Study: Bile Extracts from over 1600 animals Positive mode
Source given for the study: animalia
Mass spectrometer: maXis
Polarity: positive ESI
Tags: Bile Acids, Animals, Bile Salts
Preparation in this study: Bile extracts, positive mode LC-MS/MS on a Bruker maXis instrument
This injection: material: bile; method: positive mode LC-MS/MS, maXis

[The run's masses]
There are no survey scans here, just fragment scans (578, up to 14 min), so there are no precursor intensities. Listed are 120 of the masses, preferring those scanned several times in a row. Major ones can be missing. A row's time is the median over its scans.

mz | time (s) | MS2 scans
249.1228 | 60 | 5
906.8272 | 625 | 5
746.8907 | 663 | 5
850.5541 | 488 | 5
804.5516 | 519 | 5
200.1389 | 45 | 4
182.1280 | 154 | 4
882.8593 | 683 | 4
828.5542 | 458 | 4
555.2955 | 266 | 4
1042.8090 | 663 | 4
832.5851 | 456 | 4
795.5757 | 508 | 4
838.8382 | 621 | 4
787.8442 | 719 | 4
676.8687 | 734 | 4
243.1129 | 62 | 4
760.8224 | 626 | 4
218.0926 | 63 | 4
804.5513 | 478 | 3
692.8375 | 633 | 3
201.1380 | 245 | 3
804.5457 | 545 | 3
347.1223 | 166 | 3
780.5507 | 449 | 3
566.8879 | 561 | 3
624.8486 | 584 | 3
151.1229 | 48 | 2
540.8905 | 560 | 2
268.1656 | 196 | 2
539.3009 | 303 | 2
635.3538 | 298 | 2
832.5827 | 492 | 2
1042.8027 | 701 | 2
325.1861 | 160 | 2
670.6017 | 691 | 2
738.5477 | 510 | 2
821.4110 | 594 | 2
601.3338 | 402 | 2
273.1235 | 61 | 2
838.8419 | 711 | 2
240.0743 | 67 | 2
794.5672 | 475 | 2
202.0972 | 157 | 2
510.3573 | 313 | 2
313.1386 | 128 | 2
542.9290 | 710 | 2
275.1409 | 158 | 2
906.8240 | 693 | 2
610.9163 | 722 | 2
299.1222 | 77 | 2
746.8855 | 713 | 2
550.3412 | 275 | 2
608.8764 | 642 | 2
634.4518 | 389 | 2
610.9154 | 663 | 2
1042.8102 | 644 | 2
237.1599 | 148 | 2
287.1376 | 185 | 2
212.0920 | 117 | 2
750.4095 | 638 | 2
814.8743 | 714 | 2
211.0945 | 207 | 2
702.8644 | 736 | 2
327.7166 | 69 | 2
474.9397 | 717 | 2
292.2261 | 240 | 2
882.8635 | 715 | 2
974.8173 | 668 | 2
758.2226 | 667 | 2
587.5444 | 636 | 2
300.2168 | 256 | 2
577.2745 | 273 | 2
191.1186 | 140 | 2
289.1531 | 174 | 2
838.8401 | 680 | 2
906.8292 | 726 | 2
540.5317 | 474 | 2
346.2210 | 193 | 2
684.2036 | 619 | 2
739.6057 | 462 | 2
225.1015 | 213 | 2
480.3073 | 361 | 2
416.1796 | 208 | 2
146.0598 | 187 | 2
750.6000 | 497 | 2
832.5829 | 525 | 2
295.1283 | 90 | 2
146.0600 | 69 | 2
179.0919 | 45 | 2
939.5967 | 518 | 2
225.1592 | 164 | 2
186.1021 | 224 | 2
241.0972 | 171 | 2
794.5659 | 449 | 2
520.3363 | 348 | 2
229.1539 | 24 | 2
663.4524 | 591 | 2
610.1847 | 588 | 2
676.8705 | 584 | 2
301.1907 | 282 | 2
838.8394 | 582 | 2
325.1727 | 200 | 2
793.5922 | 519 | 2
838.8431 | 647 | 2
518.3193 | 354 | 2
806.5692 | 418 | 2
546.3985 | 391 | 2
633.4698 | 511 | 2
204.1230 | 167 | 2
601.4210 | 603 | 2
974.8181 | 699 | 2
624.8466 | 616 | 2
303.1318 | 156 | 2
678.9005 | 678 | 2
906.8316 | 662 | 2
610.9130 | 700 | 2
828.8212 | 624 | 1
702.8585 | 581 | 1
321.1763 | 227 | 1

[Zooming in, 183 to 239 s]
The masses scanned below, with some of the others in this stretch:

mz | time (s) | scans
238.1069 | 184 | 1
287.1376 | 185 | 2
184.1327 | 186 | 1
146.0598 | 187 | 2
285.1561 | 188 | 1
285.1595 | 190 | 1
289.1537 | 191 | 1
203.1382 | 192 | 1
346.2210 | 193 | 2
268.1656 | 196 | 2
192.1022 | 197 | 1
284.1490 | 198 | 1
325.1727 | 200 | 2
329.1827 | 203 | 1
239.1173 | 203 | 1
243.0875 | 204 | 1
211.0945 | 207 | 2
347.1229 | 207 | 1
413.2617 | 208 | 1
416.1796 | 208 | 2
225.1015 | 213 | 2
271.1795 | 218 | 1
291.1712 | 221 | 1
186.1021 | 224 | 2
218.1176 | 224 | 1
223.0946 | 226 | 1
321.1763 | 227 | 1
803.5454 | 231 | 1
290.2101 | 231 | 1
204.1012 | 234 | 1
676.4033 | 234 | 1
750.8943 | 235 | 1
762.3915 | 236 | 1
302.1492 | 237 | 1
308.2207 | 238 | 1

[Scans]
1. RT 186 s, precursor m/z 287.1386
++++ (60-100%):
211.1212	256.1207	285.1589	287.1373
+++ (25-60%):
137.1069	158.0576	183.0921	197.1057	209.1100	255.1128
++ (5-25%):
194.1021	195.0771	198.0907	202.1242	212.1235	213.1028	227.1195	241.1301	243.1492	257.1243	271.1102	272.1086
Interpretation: Mass differences fit CH4O to 255.1128, CO2 to 243.1492. Small ions: 137.1069 C8H13N2+. No formula scored well. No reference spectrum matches.

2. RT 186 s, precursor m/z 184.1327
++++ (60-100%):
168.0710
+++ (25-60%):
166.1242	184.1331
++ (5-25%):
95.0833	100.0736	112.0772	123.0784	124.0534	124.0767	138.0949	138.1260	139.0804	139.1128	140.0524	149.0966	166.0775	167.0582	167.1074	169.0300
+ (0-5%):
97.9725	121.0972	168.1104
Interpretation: The ion is C10H18NO2+.

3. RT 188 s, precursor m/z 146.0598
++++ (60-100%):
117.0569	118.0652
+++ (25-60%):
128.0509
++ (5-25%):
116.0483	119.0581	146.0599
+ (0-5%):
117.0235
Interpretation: The ion is C9H8NO+. Estimated probability 1.00.
Annotated peaks:
  146.0599 = precursor
  118.0652 = C8H8N+ loss of CO
  116.0483 = C8H6N+ loss of CH2O

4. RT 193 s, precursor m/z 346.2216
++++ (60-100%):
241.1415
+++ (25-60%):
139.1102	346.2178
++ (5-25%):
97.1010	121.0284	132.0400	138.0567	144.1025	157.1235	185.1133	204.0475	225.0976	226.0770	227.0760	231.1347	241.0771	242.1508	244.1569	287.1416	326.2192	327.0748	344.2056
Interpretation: Small ions: 144.1025 C7H14NO2+, 97.1010 C7H13+. Tentative formulas, best first: C17H32NO6+, score 0.48. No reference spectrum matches.

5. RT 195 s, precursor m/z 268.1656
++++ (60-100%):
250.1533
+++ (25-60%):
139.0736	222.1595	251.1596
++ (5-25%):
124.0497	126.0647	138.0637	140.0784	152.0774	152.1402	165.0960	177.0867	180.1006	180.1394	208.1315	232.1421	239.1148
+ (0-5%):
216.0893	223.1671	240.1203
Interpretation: Likely formula C13H21N3O3 ([M+H]+, ion C13H22N3O3+). Estimated probability 0.92. Class: Carboxylic acids and derivatives.
Annotated peaks:
  250.1533 = C13H20N3O2+ loss of H2O
  232.1421 = C13H18N3O+ loss of 2 H2O
  222.1595 = C12H20N3O+ loss of CH2O2
  208.1315 = C12H18NO2+ loss of CH4N2O
  180.1006 = C10H14NO2+ loss of C3H8N2O
  139.0736 = C8H11O2+
  126.0647 = C5H8N3O+
  124.0497 = C5H6N3O+

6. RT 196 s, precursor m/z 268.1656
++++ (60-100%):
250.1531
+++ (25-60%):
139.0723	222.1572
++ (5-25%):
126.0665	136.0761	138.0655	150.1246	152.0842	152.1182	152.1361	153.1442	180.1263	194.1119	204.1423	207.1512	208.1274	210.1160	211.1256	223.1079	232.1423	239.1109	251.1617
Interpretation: Tentative composition C13H22N3O3+. Estimated probability 0.57.
Annotated peaks:
  250.1531 = C13H20N3O2+ loss of H2O
  232.1423 = C13H18N3O+ loss of 2 H2O
  223.1079 = C11H15N2O3+ loss of C2H7N
  222.1572 = C12H20N3O+ loss of CH2O2
  152.1182 = C8H14N3+
  138.0655 = C6H8N3O+
  136.0761 = C8H10NO+
  126.0665 = C5H8N3O+

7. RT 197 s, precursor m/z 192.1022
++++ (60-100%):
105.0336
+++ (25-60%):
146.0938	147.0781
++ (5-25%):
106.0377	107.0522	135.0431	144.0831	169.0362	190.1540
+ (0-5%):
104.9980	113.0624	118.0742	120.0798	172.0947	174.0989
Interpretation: The ion is C11H14NO2+. Estimated probability 0.92.
Annotated peaks:
  147.0781 = C10H11O+ loss of CH3NO
  135.0431 = C8H7O2+ loss of C3H7N
  120.0798 = C8H10N+ loss of C3H4O2
  105.0336 = C7H5O+ loss of C4H9NO

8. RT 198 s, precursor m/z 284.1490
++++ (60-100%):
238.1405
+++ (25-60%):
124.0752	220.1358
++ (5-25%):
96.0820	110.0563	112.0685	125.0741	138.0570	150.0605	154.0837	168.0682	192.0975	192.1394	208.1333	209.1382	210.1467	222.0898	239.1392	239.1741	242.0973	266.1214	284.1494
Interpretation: Likely formula C14H21NO5 ([M+H]+, ion C14H22NO5+).

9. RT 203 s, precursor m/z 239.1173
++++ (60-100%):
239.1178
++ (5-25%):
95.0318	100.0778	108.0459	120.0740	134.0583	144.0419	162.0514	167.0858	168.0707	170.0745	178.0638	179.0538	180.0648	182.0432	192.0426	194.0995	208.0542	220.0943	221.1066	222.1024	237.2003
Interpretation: Tentative composition C15H15N2O+.

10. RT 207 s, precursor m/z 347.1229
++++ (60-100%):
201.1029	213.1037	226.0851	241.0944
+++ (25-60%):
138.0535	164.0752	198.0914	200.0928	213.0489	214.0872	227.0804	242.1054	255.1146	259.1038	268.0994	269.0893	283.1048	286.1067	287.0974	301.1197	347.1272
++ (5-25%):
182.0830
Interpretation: Tentative composition C17H19N2O6+. Estimated probability 0.77.
Annotated peaks:
  286.1067 = C16H16NO4+ loss of CH3NO2
  283.1048 = C16H15N2O3+ loss of CH2O2 + H2O
  269.0893 = C15H13N2O3+ loss of C2H6O3
  241.0944 = C14H13N2O2+
  227.0804 = C13H11N2O2+
  226.0851 = C14H12NO2+
  214.0872 = C13H12NO2+
  213.0489 = C8H9N2O5+
  201.1029 = C12H13N2O+
  198.0914 = C13H12NO+
  138.0535 = C7H8NO2+

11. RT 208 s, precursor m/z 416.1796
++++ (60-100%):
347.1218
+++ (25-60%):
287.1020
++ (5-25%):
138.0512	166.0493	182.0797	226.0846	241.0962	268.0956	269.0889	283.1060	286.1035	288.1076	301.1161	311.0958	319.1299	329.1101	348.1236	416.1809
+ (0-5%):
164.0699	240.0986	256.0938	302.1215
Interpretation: Tentative composition C19H27N3NaO6+. This ion alone may not settle the call. Estimated probability 0.67.
Annotated peaks:
  416.1809 = precursor
  311.0958 = C15H16N2NaO4+
  269.0889 = C13H14N2NaO3+
  268.0956 = C16H14NO3+
  182.0797 = C9H12NO3+
  166.0493 = C8H8NO3+
  164.0699 = C9H10NO2+

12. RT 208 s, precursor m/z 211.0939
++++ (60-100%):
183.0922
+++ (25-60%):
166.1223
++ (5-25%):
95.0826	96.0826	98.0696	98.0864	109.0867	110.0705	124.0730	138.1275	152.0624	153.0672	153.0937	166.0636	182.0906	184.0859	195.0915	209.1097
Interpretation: Tentative composition C11H15O4+. This scan alone may not settle the call.

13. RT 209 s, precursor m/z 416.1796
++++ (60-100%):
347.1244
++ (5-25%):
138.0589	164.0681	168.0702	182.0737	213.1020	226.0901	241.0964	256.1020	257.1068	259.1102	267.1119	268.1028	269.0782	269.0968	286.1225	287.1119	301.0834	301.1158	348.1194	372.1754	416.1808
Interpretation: Tentative composition C19H27N3NaO6+. This ion alone may not settle the call. Estimated probability 0.63.
Annotated peaks:
  416.1808 = precursor
  347.1244 = C17H19N2O6+
  286.1225 = C11H21NNaO6+
  269.0968 = C11H18NaO6+
  268.1028 = C13H15N3NaO2+
  267.1119 = C16H15N2O2+
  257.1068 = C18H13N2+
  213.1020 = C13H13N2O+

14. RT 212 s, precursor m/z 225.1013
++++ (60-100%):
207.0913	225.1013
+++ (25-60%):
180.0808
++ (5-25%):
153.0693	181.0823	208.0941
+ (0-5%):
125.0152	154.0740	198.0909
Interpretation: The ion is C14H13N2O+. Estimated probability 0.98.
Annotated peaks:
  225.1013 = precursor
  207.0913 = C14H11N2+ loss of H2O
  198.0909 = C13H12NO+ loss of HCN
  180.0808 = C13H10N+ loss of CH3NO
  153.0693 = C12H9+ loss of C2H4N2O

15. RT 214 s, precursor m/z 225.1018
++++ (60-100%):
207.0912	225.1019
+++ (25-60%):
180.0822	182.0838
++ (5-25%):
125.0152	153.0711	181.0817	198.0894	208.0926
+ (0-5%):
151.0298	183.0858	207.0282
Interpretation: Tentative composition C14H13N2O+. The call may need more than this one scan. Estimated probability 0.63.
Annotated peaks:
  225.1019 = precursor
  207.0912 = C14H11N2+ loss of H2O
  198.0894 = C13H12NO+ loss of HCN

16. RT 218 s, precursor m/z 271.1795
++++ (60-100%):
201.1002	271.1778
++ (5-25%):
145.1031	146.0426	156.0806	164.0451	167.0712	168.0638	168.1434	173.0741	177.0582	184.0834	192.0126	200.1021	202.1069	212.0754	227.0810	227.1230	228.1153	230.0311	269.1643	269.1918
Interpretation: Small ions: 156.0806 C11H10N+. Tentative formulas, best first: C17H23N2O+, score 0.29. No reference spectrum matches.

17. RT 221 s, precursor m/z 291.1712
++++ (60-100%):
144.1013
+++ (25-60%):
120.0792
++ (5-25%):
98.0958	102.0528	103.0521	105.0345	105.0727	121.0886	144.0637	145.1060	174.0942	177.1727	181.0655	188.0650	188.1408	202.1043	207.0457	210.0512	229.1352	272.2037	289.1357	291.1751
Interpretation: Tentative composition C16H23N2O3+. Estimated probability 0.54.
Annotated peaks:
  188.1408 = C13H18N+
  181.0655 = C13H9O+
  144.1013 = C7H14NO2+
  144.0637 = C6H10NO3+
  120.0792 = C8H10N+
  103.0521 = C8H7+
  102.0528 = C4H8NO2+
  98.0958 = C6H12N+

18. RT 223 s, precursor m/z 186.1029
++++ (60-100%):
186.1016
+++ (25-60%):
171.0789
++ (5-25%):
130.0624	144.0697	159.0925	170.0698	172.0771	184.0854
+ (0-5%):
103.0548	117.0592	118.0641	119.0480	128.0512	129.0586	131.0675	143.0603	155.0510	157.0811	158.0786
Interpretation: Tentative composition C11H12N3+. This ion alone may not settle the call. Estimated probability 0.67.
Annotated peaks:
  186.1016 = precursor
  170.0698 = C10H8N3+ loss of CH4
  143.0603 = C9H7N2+ loss of C2H5N
  118.0641 = C8H8N+ loss of C3H4N2
  103.0548 = C8H7+ loss of C3H5N3

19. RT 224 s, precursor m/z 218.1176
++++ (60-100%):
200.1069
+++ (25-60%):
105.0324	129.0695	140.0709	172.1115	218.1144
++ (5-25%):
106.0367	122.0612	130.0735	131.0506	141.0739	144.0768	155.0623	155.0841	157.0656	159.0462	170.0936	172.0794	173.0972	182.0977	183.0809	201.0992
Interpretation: The ion is C13H16NO2+. Estimated probability 0.98.
Structure candidates for C13H15NO2 [M+H]+, most likely first:
  Securinine, O=C1C=C2C=CC3CC2(O1)C1CCCCN31, p=0.10
  O=C1C=C2C3C=CCC2(O1)C1CCCCN31, p=0.06
  O=C1C=C2C=CC3CC2C2(CCCCN32)O1, p=0.04
  something else, p=0.80
Annotated peaks:
  218.1144 = precursor
  200.1069 = C13H14NO+ loss of H2O
  183.0809 = C13H11O+ loss of H2O + NH3
  172.1115 = C12H14N+ loss of CH2O2
  155.0841 = C12H11+ loss of CH5NO2
  140.0709 = C7H10NO2+ loss of C6H6
  129.0695 = C10H9+ loss of C3H7NO2
  105.0324 = C7H5O+

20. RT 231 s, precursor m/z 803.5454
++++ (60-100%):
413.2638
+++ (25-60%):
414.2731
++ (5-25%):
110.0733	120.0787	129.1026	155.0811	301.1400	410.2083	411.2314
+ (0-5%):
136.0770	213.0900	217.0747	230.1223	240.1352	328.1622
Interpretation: Tentative composition C48H76NaO8+. Estimated probability 0.57.
Annotated peaks:
  213.0900 = C14H13O2+

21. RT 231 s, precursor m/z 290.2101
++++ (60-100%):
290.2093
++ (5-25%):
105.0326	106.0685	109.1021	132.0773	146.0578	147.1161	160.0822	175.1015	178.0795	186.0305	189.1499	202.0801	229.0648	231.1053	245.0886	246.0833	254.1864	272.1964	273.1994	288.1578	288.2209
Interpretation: Tentative composition C18H28NO2+.

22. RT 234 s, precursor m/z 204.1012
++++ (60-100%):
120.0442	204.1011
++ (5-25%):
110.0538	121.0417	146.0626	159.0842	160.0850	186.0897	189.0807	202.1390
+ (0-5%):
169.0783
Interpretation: Likely formula C12H13NO2 ([M+H]+, ion C12H14NO2+). Estimated probability 0.81.
Annotated peaks:
  204.1011 = precursor
  186.0897 = C12H12NO+ loss of H2O
  120.0442 = C7H6NO+ loss of C5H8O

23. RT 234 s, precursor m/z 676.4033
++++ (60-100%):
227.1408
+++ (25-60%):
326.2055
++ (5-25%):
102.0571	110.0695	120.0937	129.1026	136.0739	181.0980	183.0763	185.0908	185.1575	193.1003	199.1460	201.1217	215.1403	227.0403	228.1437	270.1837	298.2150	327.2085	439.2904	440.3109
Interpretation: Tentative composition C33H59KN5O7+. This ion alone may not settle the call. Estimated probability 0.70.
Annotated peaks:
  201.1217 = C9H17N2O3+
  199.1460 = C15H19+
  193.1003 = C15H13+
  185.0908 = C8H13N2O3+
  181.0980 = C9H18KO+
  129.1026 = C6H13N2O+
  110.0695 = C5H8N3+

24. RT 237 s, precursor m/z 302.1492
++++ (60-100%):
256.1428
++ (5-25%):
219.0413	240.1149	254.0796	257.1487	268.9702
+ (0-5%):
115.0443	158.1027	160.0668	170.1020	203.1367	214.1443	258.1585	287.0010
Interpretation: Likely formula C16H19N3O3 ([M+H]+, ion C16H20N3O3+). Estimated probability 0.80.
Annotated peaks:
  258.1585 = C15H20N3O+ loss of CO2
  256.1428 = C15H18N3O+ loss of CH2O2

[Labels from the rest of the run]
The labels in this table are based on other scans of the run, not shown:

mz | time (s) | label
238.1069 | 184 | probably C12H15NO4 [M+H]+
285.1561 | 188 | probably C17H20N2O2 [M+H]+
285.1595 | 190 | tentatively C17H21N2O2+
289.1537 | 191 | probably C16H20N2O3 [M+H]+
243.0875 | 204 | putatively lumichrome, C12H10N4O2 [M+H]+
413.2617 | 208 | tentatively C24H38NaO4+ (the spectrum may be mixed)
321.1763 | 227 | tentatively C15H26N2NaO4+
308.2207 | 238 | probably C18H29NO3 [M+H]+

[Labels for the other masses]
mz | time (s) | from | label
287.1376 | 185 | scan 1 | unknown
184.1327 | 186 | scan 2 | probably C10H18NO2+
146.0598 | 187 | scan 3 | C9H8NO+
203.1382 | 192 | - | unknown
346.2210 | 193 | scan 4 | unknown
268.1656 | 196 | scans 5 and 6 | probably C13H21N3O3 [M+H]+
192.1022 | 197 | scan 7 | C11H14NO2+
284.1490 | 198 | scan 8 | probably C14H21NO5 [M+H]+
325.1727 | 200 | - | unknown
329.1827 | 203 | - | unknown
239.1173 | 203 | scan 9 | tentatively C15H15N2O+
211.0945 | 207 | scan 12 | tentatively C11H15O4+
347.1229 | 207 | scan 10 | tentatively C17H19N2O6+
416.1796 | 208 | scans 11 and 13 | tentatively C19H27N3NaO6+
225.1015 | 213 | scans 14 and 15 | C14H13N2O+
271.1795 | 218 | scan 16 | unknown
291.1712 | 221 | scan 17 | tentatively C16H23N2O3+
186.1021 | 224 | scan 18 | tentatively C11H12N3+
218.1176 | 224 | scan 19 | C13H16NO2+
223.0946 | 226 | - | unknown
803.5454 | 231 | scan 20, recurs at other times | tentatively C48H76NaO8+ (perhaps background, or a peak's tail)
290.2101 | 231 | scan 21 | tentatively C18H28NO2+
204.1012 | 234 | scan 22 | probably C12H13NO2 [M+H]+
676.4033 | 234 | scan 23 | tentatively C33H59KN5O7+
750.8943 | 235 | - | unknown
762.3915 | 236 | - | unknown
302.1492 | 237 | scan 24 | probably C16H19N3O3 [M+H]+